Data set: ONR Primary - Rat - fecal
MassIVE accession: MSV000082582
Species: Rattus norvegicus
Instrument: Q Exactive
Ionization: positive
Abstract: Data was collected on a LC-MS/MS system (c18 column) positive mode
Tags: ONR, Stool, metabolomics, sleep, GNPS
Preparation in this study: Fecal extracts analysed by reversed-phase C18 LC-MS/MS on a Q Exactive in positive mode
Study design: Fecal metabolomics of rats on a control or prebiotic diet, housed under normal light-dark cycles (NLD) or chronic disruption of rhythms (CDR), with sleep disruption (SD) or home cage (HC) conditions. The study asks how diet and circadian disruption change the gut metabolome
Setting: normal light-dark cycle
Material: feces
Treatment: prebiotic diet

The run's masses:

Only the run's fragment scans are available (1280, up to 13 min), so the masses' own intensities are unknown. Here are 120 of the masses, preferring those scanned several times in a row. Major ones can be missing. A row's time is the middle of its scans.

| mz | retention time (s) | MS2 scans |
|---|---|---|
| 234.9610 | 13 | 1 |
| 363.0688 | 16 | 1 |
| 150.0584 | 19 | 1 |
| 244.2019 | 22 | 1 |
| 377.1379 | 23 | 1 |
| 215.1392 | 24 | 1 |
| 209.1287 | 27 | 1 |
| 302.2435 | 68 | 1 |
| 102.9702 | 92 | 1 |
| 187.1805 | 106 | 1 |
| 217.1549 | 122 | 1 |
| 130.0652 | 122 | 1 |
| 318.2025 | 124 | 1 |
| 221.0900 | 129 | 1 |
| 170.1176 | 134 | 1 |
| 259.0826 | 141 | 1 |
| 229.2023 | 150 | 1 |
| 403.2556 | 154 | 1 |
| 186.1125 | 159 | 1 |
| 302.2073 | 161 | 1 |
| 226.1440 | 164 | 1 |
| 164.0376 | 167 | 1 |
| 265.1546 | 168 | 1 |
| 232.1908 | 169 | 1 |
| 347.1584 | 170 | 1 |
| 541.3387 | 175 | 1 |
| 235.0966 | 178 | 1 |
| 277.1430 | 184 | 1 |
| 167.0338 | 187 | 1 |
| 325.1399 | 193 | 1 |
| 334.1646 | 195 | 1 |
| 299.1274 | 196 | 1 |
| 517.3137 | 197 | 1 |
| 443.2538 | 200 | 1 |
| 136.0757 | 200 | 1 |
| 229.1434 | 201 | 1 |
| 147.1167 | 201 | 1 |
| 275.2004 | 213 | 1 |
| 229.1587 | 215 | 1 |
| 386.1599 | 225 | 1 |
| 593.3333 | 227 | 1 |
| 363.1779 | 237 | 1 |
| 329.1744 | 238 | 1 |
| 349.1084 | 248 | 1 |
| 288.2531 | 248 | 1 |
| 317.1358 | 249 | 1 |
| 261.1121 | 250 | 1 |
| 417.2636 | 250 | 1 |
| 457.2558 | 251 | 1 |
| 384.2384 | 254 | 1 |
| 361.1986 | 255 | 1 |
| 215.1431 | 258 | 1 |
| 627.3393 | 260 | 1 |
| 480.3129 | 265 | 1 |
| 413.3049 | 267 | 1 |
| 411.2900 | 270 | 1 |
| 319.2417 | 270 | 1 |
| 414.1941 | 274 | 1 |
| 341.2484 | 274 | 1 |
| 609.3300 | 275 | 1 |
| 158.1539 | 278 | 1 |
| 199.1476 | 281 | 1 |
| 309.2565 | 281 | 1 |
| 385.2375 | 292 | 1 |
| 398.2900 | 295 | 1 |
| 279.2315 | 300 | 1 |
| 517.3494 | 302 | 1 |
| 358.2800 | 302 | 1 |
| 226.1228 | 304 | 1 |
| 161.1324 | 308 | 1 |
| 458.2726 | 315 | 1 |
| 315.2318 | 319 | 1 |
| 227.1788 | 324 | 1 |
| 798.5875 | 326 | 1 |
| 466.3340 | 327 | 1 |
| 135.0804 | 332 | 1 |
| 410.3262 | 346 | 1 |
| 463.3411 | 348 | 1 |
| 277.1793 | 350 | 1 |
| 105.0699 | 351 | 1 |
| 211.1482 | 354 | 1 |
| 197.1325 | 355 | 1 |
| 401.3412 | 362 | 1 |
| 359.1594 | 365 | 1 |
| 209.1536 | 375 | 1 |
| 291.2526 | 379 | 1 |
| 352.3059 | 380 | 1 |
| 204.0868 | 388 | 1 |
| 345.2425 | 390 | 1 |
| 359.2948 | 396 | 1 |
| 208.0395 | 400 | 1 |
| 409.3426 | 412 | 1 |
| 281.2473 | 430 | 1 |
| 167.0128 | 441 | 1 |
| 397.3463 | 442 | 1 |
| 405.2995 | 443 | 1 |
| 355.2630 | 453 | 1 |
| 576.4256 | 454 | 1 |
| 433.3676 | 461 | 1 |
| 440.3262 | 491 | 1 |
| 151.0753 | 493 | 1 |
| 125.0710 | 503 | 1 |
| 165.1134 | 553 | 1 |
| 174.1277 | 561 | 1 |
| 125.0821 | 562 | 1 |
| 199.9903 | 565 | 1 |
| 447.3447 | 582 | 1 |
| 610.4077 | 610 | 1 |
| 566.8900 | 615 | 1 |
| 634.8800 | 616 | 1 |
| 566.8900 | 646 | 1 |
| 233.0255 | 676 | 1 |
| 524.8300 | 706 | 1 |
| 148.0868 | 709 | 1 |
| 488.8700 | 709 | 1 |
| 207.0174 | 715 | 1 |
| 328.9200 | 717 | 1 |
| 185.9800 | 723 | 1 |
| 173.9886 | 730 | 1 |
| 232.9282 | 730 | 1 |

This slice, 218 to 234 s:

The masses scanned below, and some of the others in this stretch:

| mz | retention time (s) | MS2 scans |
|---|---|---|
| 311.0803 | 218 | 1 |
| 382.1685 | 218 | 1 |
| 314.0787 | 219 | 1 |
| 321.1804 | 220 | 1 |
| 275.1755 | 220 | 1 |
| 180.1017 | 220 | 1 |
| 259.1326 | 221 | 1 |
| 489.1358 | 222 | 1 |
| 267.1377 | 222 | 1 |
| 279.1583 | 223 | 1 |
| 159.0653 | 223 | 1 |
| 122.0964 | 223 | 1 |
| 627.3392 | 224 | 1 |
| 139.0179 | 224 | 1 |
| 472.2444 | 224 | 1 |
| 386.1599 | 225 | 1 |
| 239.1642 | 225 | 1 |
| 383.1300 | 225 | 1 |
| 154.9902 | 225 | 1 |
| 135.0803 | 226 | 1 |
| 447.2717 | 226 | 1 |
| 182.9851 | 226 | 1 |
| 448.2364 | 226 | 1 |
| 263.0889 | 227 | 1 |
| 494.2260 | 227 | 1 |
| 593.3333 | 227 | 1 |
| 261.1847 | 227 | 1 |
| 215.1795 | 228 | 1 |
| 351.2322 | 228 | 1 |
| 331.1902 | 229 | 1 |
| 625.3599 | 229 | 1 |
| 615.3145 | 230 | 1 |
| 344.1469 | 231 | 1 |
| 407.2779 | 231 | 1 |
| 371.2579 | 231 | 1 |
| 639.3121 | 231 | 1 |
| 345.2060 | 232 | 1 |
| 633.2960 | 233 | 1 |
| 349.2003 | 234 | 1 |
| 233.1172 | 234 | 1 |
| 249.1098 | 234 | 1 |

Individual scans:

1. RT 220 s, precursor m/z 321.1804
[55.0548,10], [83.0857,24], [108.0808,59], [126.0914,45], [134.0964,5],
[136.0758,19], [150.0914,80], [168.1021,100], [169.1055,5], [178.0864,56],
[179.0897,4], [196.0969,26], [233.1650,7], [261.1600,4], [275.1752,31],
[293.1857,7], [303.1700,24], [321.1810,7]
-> Ion C17H25N2O4+, likely [M+H]+ of C17H24N2O4; structure open. Estimated probability 0.92.
Peaks:
  55.0548: C4H7+
  83.0857: C6H11+
  108.0808: C7H10N+
  126.0914: C7H12NO+ (loss of C10H13NO3)
  134.0964: C9H12N+ (loss of C8H13NO4)
  136.0758: C8H10NO+ (loss of C9H15NO3)
  150.0914: C9H12NO+ (loss of C8H13NO3)
  168.1021: C9H14NO2+ (loss of C8H11NO2)
  178.0864: C10H12NO2+ (loss of C7H13NO2)
  196.0969: C10H14NO3+ (loss of C7H11NO)
  233.1650: C14H21N2O+ (loss of C3H4O3)
  261.1600: C15H21N2O2+ (loss of C2H4O2)
  275.1752: C16H23N2O2+ (loss of CH2O2)
  293.1857: C16H25N2O3+ (loss of CO)
  303.1700: C17H23N2O3+ (loss of H2O)
  321.1810: C17H25N2O4+ (precursor)

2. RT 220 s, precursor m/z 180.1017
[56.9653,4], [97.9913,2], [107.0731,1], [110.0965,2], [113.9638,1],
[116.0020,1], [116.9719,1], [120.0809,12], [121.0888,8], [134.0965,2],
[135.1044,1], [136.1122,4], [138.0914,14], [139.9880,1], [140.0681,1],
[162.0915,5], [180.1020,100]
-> Composition C10H14NO2+; not identified further. Estimated probability 0.99.
Peaks:
  110.0965: C7H12N+ (loss of C3H2O2)
  120.0809: C8H10N+ (loss of C2H4O2)
  121.0888: C8H11N+•
  134.0965: C9H12N+ (loss of CH2O2)
  136.1122: C9H14N+ (loss of CO2)
  138.0914: C8H12NO+ (loss of C2H2O)
  162.0915: C10H12NO+ (loss of H2O)
  180.1020: C10H14NO2+ (precursor)

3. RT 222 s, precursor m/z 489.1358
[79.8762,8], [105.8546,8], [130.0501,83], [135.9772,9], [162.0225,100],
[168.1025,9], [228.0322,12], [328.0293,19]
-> By mass alone: 168.1025 C9H14NO2+, 130.0501 C5H8NO3+.

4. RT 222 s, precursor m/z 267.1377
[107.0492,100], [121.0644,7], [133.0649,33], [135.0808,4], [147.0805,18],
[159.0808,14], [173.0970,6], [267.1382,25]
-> Composition C18H19O2+; not identified further. Estimated probability 1.00.
Peaks:
  107.0492: C7H7O+ (loss of C11H12O)
  121.0644: C8H9O+ (loss of C10H10O)
  133.0649: C9H9O+ (loss of C9H10O)
  147.0805: C10H11O+ (loss of C8H8O)
  159.0808: C11H11O+ (loss of C7H8O)
  173.0970: C12H13O+ (loss of C6H6O)
  267.1382: C18H19O2+ (precursor)

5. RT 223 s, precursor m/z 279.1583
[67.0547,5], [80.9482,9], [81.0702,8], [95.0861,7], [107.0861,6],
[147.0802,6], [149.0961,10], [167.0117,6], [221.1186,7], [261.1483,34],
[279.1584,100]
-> Tentative composition C16H23O4+. Estimated probability 0.83.
Peaks:
  67.0547: C5H7+
  81.0702: C6H9+ (loss of C10H14O4)
  95.0861: C7H11+ (loss of C9H12O4)
  107.0861: C8H11+ (loss of C8H12O4)
  147.0802: C10H11O+ (loss of C6H12O3)
  149.0961: C10H13O+ (loss of C6H10O3)
  261.1483: C16H21O3+ (loss of H2O)
  279.1584: C16H23O4+ (precursor)

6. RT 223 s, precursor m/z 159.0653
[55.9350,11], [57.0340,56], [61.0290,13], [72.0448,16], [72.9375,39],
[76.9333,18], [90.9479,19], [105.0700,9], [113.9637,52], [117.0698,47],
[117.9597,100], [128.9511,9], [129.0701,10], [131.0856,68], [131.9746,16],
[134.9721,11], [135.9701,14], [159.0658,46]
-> Tentative composition C7H11O4+. A better scan would help confirm this.

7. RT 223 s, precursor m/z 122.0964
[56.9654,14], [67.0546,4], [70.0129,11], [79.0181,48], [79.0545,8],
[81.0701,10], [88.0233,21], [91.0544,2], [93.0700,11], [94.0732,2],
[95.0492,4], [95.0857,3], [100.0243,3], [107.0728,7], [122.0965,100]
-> Ion C8H12N+, likely [M+H]+ of C8H11N; structure open.

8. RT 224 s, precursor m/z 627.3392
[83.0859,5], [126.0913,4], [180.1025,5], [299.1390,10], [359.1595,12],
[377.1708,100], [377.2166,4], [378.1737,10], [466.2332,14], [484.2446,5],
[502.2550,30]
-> Tentative composition C33H47N4O8+. Estimated probability 0.63.
Peaks:
  83.0859: C6H11+
  126.0913: C7H12NO+
  180.1025: C10H14NO2+
  299.1390: C17H19N2O3+
  359.1595: C19H23N2O5+
  377.1708: C19H25N2O6+
  377.2166: C18H33O8+
  466.2332: C26H32N3O5+ (loss of C7H15NO3)
  484.2446: C26H34N3O6+ (loss of C7H13NO2)
  502.2550: C26H36N3O7+ (loss of C7H11NO)

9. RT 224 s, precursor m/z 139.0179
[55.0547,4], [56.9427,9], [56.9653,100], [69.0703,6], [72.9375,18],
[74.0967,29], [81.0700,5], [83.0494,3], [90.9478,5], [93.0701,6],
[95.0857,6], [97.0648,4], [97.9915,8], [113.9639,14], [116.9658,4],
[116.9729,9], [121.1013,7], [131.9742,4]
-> Reads as inorganic or metal-containing ion. Estimated probability 0.80.

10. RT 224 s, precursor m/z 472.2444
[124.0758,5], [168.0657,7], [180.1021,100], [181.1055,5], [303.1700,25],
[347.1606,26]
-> Tentative composition C25H34N3O6+. A better scan would help confirm this. Estimated probability 0.88.
Peaks:
  124.0758: C7H10NO+
  168.0657: C8H10NO3+
  180.1021: C10H14NO2+
  303.1700: C17H23N2O3+ (loss of C8H11NO3)
  347.1606: C18H23N2O5+ (loss of C7H11NO)

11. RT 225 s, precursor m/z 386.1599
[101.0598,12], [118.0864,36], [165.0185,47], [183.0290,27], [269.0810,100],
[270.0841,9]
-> Tentative composition C21H24NO6+. Estimated probability 0.80.
Peaks:
  101.0598: C5H9O2+
  118.0864: C5H12NO2+
  165.0185: C8H5O4+
  183.0290: C8H7O5+
  269.0810: C16H13O4+ (loss of C5H11NO2)

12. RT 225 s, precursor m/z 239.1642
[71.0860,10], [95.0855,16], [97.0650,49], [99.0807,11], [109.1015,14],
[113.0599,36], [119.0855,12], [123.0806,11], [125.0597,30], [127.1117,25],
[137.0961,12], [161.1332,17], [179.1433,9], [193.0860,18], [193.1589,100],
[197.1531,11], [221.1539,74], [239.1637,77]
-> Composition C14H23O3+; not identified further. Estimated probability 1.00.
Peaks:
  71.0860: C5H11+ (loss of C9H12O3)
  95.0855: C7H11+ (loss of C7H12O3)
  97.0650: C6H9O+ (loss of C8H14O2)
  99.0807: C6H11O+ (loss of C8H12O2)
  109.1015: C8H13+ (loss of C6H10O3)
  113.0599: C6H9O2+ (loss of C8H14O)
  119.0855: C9H11+ (loss of C5H12O3)
  123.0806: C8H11O+ (loss of C6H12O2)
  125.0597: C7H9O2+ (loss of C7H14O)
  127.1117: C8H15O+ (loss of C6H8O2)
  137.0961: C9H13O+ (loss of C5H10O2)
  161.1332: C12H17+ (loss of C2H6O3)
  179.1433: C12H19O+ (loss of C2H4O2)
  193.1589: C13H21O+ (loss of CH2O2)
  197.1531: C12H21O2+ (loss of C2H2O)
  221.1539: C14H21O2+ (loss of H2O)
  239.1637: C14H23O3+ (precursor)
Ranked candidates for C14H22O3 [M+H]+:
  3,4-Dimethyl-5-pentyl-2-furanpropanoic acid, CCCCCc1oc(CCC(=O)O)c(C)c1C 0.07
  not listed 0.93

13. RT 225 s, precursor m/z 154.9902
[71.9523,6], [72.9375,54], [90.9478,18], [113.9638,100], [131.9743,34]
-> Reads as inorganic or metal-containing ion. Estimated probability 0.80.

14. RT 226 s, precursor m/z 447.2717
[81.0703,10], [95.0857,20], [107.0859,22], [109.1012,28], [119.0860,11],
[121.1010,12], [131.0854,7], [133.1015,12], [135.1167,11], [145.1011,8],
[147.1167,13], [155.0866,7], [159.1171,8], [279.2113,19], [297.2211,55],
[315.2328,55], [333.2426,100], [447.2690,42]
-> Ion C24H40NaO6+, likely [M+Na]+ of C24H40O6; structure open. A better scan would help confirm this. Estimated probability 0.74.
Peaks:
  81.0703: C6H9+
  95.0857: C7H11+
  107.0859: C8H11+
  109.1012: C8H13+
  119.0860: C9H11+
  121.1010: C9H13+
  131.0854: C10H11+
  133.1015: C10H13+
  135.1167: C10H15+
  145.1011: C11H13+
  147.1167: C11H15+
  155.0866: C12H11+
  159.1171: C12H15+
  279.2113: C21H27+
  297.2211: C21H29O+
  315.2328: C21H31O2+
  333.2426: C21H33O3+ (loss of C3H7NaO3)
  447.2690: C24H40NaO6+ (precursor)

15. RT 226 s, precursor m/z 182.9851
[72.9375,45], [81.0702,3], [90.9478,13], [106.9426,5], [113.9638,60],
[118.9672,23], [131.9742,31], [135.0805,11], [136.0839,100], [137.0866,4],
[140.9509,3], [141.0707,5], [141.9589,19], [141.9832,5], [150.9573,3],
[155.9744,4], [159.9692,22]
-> Reads as inorganic or metal-containing ion. Estimated probability 0.65.

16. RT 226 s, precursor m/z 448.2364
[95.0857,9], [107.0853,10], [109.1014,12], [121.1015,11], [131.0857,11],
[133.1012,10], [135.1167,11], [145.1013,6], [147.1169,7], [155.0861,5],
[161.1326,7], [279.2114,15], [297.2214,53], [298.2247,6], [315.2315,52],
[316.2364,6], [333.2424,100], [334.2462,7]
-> Ion C21H38NO7S+, likely [M+NH4]+ of C21H34O7S; structure open. Much of the strong signal is not assigned to this ion.

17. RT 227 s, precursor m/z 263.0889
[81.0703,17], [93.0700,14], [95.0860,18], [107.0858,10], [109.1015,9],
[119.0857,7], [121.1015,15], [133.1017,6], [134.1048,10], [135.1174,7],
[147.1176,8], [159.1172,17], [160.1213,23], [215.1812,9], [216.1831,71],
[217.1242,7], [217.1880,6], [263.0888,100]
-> Tentative composition C12H16NaO5+.

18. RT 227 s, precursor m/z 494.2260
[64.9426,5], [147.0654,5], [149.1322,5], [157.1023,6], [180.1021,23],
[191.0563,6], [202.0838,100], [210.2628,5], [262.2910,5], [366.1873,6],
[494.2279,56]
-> Tentative composition C25H33N3NaO6+. Another ion of the same compound would help confirm this. Estimated probability 0.87.
Peaks:
  147.0654: C6H11O4+
  149.1322: C11H17+
  157.1023: C12H13+
  180.1021: C10H14NO2+
  202.0838: C10H13NNaO2+
  494.2279: C25H33N3NaO6+ (precursor)

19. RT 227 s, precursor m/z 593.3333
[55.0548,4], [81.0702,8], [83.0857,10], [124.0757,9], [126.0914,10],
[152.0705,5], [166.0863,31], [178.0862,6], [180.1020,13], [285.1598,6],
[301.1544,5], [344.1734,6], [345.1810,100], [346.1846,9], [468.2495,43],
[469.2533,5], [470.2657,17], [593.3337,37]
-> Tentatively Urobilinogen, CCC1=C(C)C(Cc2[nH]c(Cc3[nH]c(CC4NC(=O)C(C)=C4CC)c(C)c3CCC(=O)O)c(CCC(=O)O)c2C)NC1=O (C33H44N4O6, [M+H]+). Estimated probability 0.54. Class: Tetrapyrroles and derivatives.
Peaks:
  55.0548: C4H7+
  81.0702: C6H9+
  83.0857: C6H11+
  124.0757: C7H10NO+
  126.0914: C7H12NO+
  152.0705: C8H10NO2+
  166.0863: C9H12NO2+
  178.0862: C10H12NO2+
  180.1020: C10H14NO2+
  285.1598: C17H21N2O2+
  301.1544: C17H21N2O3+
  345.1810: C19H25N2O4+
  468.2495: C26H34N3O5+ (loss of C7H11NO)
  470.2657: C26H36N3O5+ (loss of C7H9NO)
  593.3337: C33H45N4O6+ (precursor)
Ranked candidates for C33H44N4O6 [M+H]+:
  Urobilinogen, CCC1=C(C)C(Cc2[nH]c(Cc3[nH]c(CC4NC(=O)C(C)=C4CC)c(C)c3CCC(=O)O)c(CCC(=O)O)c2C)NC1=O 0.54
  not listed 0.46

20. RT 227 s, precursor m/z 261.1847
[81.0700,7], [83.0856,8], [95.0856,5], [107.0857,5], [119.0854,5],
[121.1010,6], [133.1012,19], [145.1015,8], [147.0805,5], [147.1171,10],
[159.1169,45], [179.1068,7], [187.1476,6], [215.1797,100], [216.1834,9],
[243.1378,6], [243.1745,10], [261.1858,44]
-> Ion C17H25O2+, likely [M+H]+ of C17H24O2; structure open. Estimated probability 0.71.
Peaks:
  81.0700: C6H9+ (loss of C11H16O2)
  83.0856: C6H11+ (loss of C11H14O2)
  95.0856: C7H11+ (loss of C10H14O2)
  107.0857: C8H11+ (loss of C9H14O2)
  119.0854: C9H11+ (loss of C8H14O2)
  121.1010: C9H13+ (loss of C8H12O2)
  133.1012: C10H13+ (loss of C7H12O2)
  145.1015: C11H13+ (loss of C6H12O2)
  147.0805: C10H11O+ (loss of C7H14O)
  147.1171: C11H15+ (loss of C6H10O2)
  159.1169: C12H15+ (loss of C5H10O2)
  179.1068: C11H15O2+ (loss of C6H10)
  187.1476: C14H19+ (loss of C3H6O2)
  215.1797: C16H23+ (loss of CH2O2)
  243.1745: C17H23O+ (loss of H2O)
  261.1858: C17H25O2+ (precursor)

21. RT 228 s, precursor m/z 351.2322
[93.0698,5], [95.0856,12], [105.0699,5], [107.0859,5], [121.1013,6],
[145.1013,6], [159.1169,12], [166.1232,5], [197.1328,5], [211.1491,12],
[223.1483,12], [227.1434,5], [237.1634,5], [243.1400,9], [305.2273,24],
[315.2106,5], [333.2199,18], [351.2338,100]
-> Composition C24H31O2+; not identified further. Estimated probability 1.00. Class: Steroids and steroid derivatives.
Peaks:
  93.0698: C7H9+
  95.0856: C7H11+
  105.0699: C8H9+
  107.0859: C8H11+
  121.1013: C9H13+
  145.1013: C11H13+
  159.1169: C12H15+ (loss of C12H16O2)
  197.1328: C15H17+ (loss of C9H14O2)
  211.1491: C16H19+ (loss of C8H12O2)
  223.1483: C17H19+ (loss of C7H12O2)
  227.1434: C16H19O+ (loss of C8H12O)
  237.1634: C18H21+ (loss of C6H10O2)
  305.2273: C23H29+ (loss of CH2O2)
  315.2106: C24H27+ (loss of 2 H2O)
  351.2338: C24H31O2+ (precursor)

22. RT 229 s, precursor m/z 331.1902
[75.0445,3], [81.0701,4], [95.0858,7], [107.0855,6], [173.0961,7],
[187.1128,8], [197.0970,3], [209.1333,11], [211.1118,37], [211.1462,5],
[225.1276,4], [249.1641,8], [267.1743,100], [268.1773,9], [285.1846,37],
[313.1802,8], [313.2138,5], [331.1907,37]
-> Tentatively 15-Hydroxy-7-oxodehydroabietic acid, CC(C)(O)c1ccc2c(c1)C(=O)CC1C(C)(C(=O)O)CCCC21C or a related isomer (C20H26O4, [M+H]+). Estimated probability 0.67. Class: Prenol lipids.
Peaks:
  95.0858: C7H11+
  107.0855: C8H11+
  173.0961: C12H13O+ (loss of C8H14O3)
  187.1128: C13H15O+ (loss of C7H12O3)
  209.1333: C16H17+ (loss of C4H10O4)
  211.1118: C15H15O+ (loss of C5H12O3)
  249.1641: C19H21+
  267.1743: C19H23O+ (loss of CH2O2 + H2O)
  285.1846: C19H25O2+ (loss of CH2O2)
  313.1802: C20H25O3+ (loss of H2O)
  331.1907: C20H27O4+ (precursor)
Ranked candidates for C20H26O4 [M+H]+:
  15-Hydroxy-7-oxodehydroabietic acid, CC(C)(O)c1ccc2c(c1)C(=O)CC1C(C)(C(=O)O)CCCC21C 0.24
  C=C(CO)c1ccc2c(c1)C(O)CC1C(C)(C(=O)O)CCCC21C 0.12
  not listed 0.64

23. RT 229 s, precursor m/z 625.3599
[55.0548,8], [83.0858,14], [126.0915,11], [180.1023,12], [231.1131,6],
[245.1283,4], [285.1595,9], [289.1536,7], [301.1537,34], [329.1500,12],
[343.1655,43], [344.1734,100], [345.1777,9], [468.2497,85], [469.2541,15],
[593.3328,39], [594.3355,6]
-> Ion C34H49N4O7+, likely [M+H]+ of C34H48N4O7; structure open. Estimated probability 0.98. Class: Tetrapyrroles and derivatives.
Peaks:
  55.0548: C4H7+
  83.0858: C6H11+
  126.0915: C7H12NO+
  180.1023: C10H14NO2+
  231.1131: C13H15N2O2+
  285.1595: C17H21N2O2+
  301.1537: C17H21N2O3+
  329.1500: C18H21N2O4+
  343.1655: C19H23N2O4+
  344.1734: C19H24N2O4+•
  468.2497: C26H34N3O5+ (loss of C8H15NO2)
  593.3328: C33H45N4O6+ (loss of CH4O)

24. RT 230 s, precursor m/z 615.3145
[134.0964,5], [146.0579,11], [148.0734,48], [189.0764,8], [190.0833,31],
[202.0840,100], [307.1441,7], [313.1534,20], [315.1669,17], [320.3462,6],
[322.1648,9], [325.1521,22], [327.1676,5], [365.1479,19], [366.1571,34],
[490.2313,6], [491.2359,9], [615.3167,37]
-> Comes out with scan 19, and together they fit one molecule, C33H44N4O6, as [M+H]+ there and [M+Na]+ here. Tentatively Urobilinogen, CCC1=C(C)C(Cc2[nH]c(Cc3[nH]c(CC4NC(=O)C(C)=C4CC)c(C)c3CCC(=O)O)c(CCC(=O)O)c2C)NC1=O (C33H44N4O6, [M+Na]+). Estimated probability 0.68. Class: Tetrapyrroles and derivatives.
Peaks:
  134.0964: C9H12N+
  146.0579: C7H9NNaO+
  148.0734: C7H11NNaO+
  202.0840: C10H13NNaO2+
  307.1441: C19H19N2O2+
  313.1534: C16H22N2NaO3+
  322.1648: C17H24NO5+
  365.1479: C19H22N2NaO4+
  366.1571: C22H21N3NaO+
  490.2313: C26H33N3NaO5+ (loss of C7H11NO)
  491.2359: C32H31N2O3+
  615.3167: C33H44N4NaO6+ (precursor)
Ranked candidates for C33H44N4O6 [M+Na]+:
  Urobilinogen, CCC1=C(C)C(Cc2[nH]c(Cc3[nH]c(CC4NC(=O)C(C)=C4CC)c(C)c3CCC(=O)O)c(CCC(=O)O)c2C)NC1=O 0.68
  CCC1=C(C)C(Cc2[nH]c(Cc3[nH]c(CC4NC(=O)C(CC)=C4C)c(C)c3CCC(=O)O)c(CCC(=O)O)c2C)NC1=O 0.08
  not listed 0.24

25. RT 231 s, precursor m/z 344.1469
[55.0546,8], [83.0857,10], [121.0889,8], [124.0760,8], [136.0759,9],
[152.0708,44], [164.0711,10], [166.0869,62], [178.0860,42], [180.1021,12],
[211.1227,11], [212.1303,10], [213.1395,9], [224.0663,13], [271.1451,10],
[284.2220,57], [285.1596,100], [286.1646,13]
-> By mass alone: 166.0869 C9H12NO2+, 152.0708 C8H10NO2+, 136.0759 C8H10NO+, 124.0760 C7H10NO+, 83.0857 C6H11+, 55.0546 C4H7+.

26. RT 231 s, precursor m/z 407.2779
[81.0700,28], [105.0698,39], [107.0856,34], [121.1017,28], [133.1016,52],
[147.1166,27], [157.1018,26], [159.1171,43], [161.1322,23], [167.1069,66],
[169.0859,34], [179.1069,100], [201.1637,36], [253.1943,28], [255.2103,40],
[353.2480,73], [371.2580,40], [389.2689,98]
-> Ion C24H39O5+, likely [M+H]+ of C24H38O5; structure open. Estimated probability 0.78.
Peaks:
  81.0700: C6H9+
  105.0698: C8H9+
  107.0856: C8H11+
  121.1017: C9H13+
  133.1016: C10H13+
  147.1166: C11H15+
  157.1018: C12H13+
  159.1171: C12H15+
  161.1322: C12H17+
  167.1069: C10H15O2+
  169.0859: C9H13O3+
  179.1069: C11H15O2+
  201.1637: C15H21+
  255.2103: C19H27+ (loss of C5H12O5)
  353.2480: C24H33O2+ (loss of 3 H2O)
  371.2580: C24H35O3+ (loss of 2 H2O)
  389.2689: C24H37O4+ (loss of H2O)

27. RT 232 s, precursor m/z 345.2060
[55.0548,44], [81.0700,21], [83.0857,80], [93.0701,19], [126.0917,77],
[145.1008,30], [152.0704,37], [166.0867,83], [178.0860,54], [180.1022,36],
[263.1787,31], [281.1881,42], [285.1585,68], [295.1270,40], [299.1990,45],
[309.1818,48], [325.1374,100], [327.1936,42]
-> Composition C21H29O4+; not identified further.

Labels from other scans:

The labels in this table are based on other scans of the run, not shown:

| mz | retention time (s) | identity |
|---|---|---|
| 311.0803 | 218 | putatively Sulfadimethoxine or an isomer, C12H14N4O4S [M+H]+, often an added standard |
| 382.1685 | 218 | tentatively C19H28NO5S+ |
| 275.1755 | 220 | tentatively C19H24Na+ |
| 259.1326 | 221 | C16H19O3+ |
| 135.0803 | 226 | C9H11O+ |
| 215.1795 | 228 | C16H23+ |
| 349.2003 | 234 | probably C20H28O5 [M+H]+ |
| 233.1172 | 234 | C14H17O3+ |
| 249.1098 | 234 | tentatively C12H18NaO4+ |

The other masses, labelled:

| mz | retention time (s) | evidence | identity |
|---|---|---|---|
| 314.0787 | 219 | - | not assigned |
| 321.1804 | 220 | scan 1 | probably C17H24N2O4 [M+H]+ |
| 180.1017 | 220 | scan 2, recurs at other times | C10H14NO2+ (perhaps background, or a peak's tail) |
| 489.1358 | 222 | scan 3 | not assigned |
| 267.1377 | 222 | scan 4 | C18H19O2+ |
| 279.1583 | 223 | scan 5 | tentatively C16H23O4+ |
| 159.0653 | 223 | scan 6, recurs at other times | tentatively C7H11O4+ (perhaps background, or a peak's tail) |
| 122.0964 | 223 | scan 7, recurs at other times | probably C8H11N [M+H]+ (perhaps background, or a peak's tail) |
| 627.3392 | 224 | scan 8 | tentatively C33H47N4O8+ |
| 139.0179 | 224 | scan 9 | probably an inorganic or metal-containing ion |
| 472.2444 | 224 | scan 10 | tentatively C25H34N3O6+ |
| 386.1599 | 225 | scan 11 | tentatively C21H24NO6+ |
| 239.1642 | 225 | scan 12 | C14H23O3+ |
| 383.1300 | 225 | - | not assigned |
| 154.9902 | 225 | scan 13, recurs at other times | probably an inorganic or metal-containing ion (perhaps background, or a peak's tail) |
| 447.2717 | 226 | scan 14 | probably C24H40O6 [M+Na]+ |
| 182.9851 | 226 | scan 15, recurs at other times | probably an inorganic or metal-containing ion (perhaps background, or a peak's tail) |
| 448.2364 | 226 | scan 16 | probably C21H34O7S [M+NH4]+ (the spectrum may be mixed) |
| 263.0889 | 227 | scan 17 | tentatively C12H16NaO5+ |
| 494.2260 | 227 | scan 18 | tentatively C25H33N3NaO6+ |
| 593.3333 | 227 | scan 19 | tentatively Urobilinogen, C33H44N4O6 [M+H]+ |
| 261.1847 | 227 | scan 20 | probably C17H24O2 [M+H]+ |
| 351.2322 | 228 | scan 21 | C24H31O2+ |
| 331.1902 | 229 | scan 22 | tentatively 15-Hydroxy-7-oxodehydroabietic acid or an isomer, C20H26O4 [M+H]+ |
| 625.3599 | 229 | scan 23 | probably C34H48N4O7 [M+H]+ |
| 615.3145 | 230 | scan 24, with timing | probably [M+Na]+ of the molecule that gives 593.3333 (tentatively Urobilinogen) |
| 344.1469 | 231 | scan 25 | not assigned |
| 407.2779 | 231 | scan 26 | probably C24H38O5 [M+H]+ |
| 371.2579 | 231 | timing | probably [M+H-2H2O]+ of the molecule that gives 407.2779 (C24H38O5) |
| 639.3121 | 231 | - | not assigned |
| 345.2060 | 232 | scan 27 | probably C21H29O4+ |
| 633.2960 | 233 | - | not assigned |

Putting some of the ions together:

- At 227 s, 2 masses probably come from one molecule, tentatively Urobilinogen (C33H44N4O6): 593.3333 [M+H]+ and 615.3145 [M+Na]+.
- At 231 s, 2 masses probably come from one molecule, C24H38O5: 407.2779 [M+H]+ and 371.2579 [M+H-2H2O]+.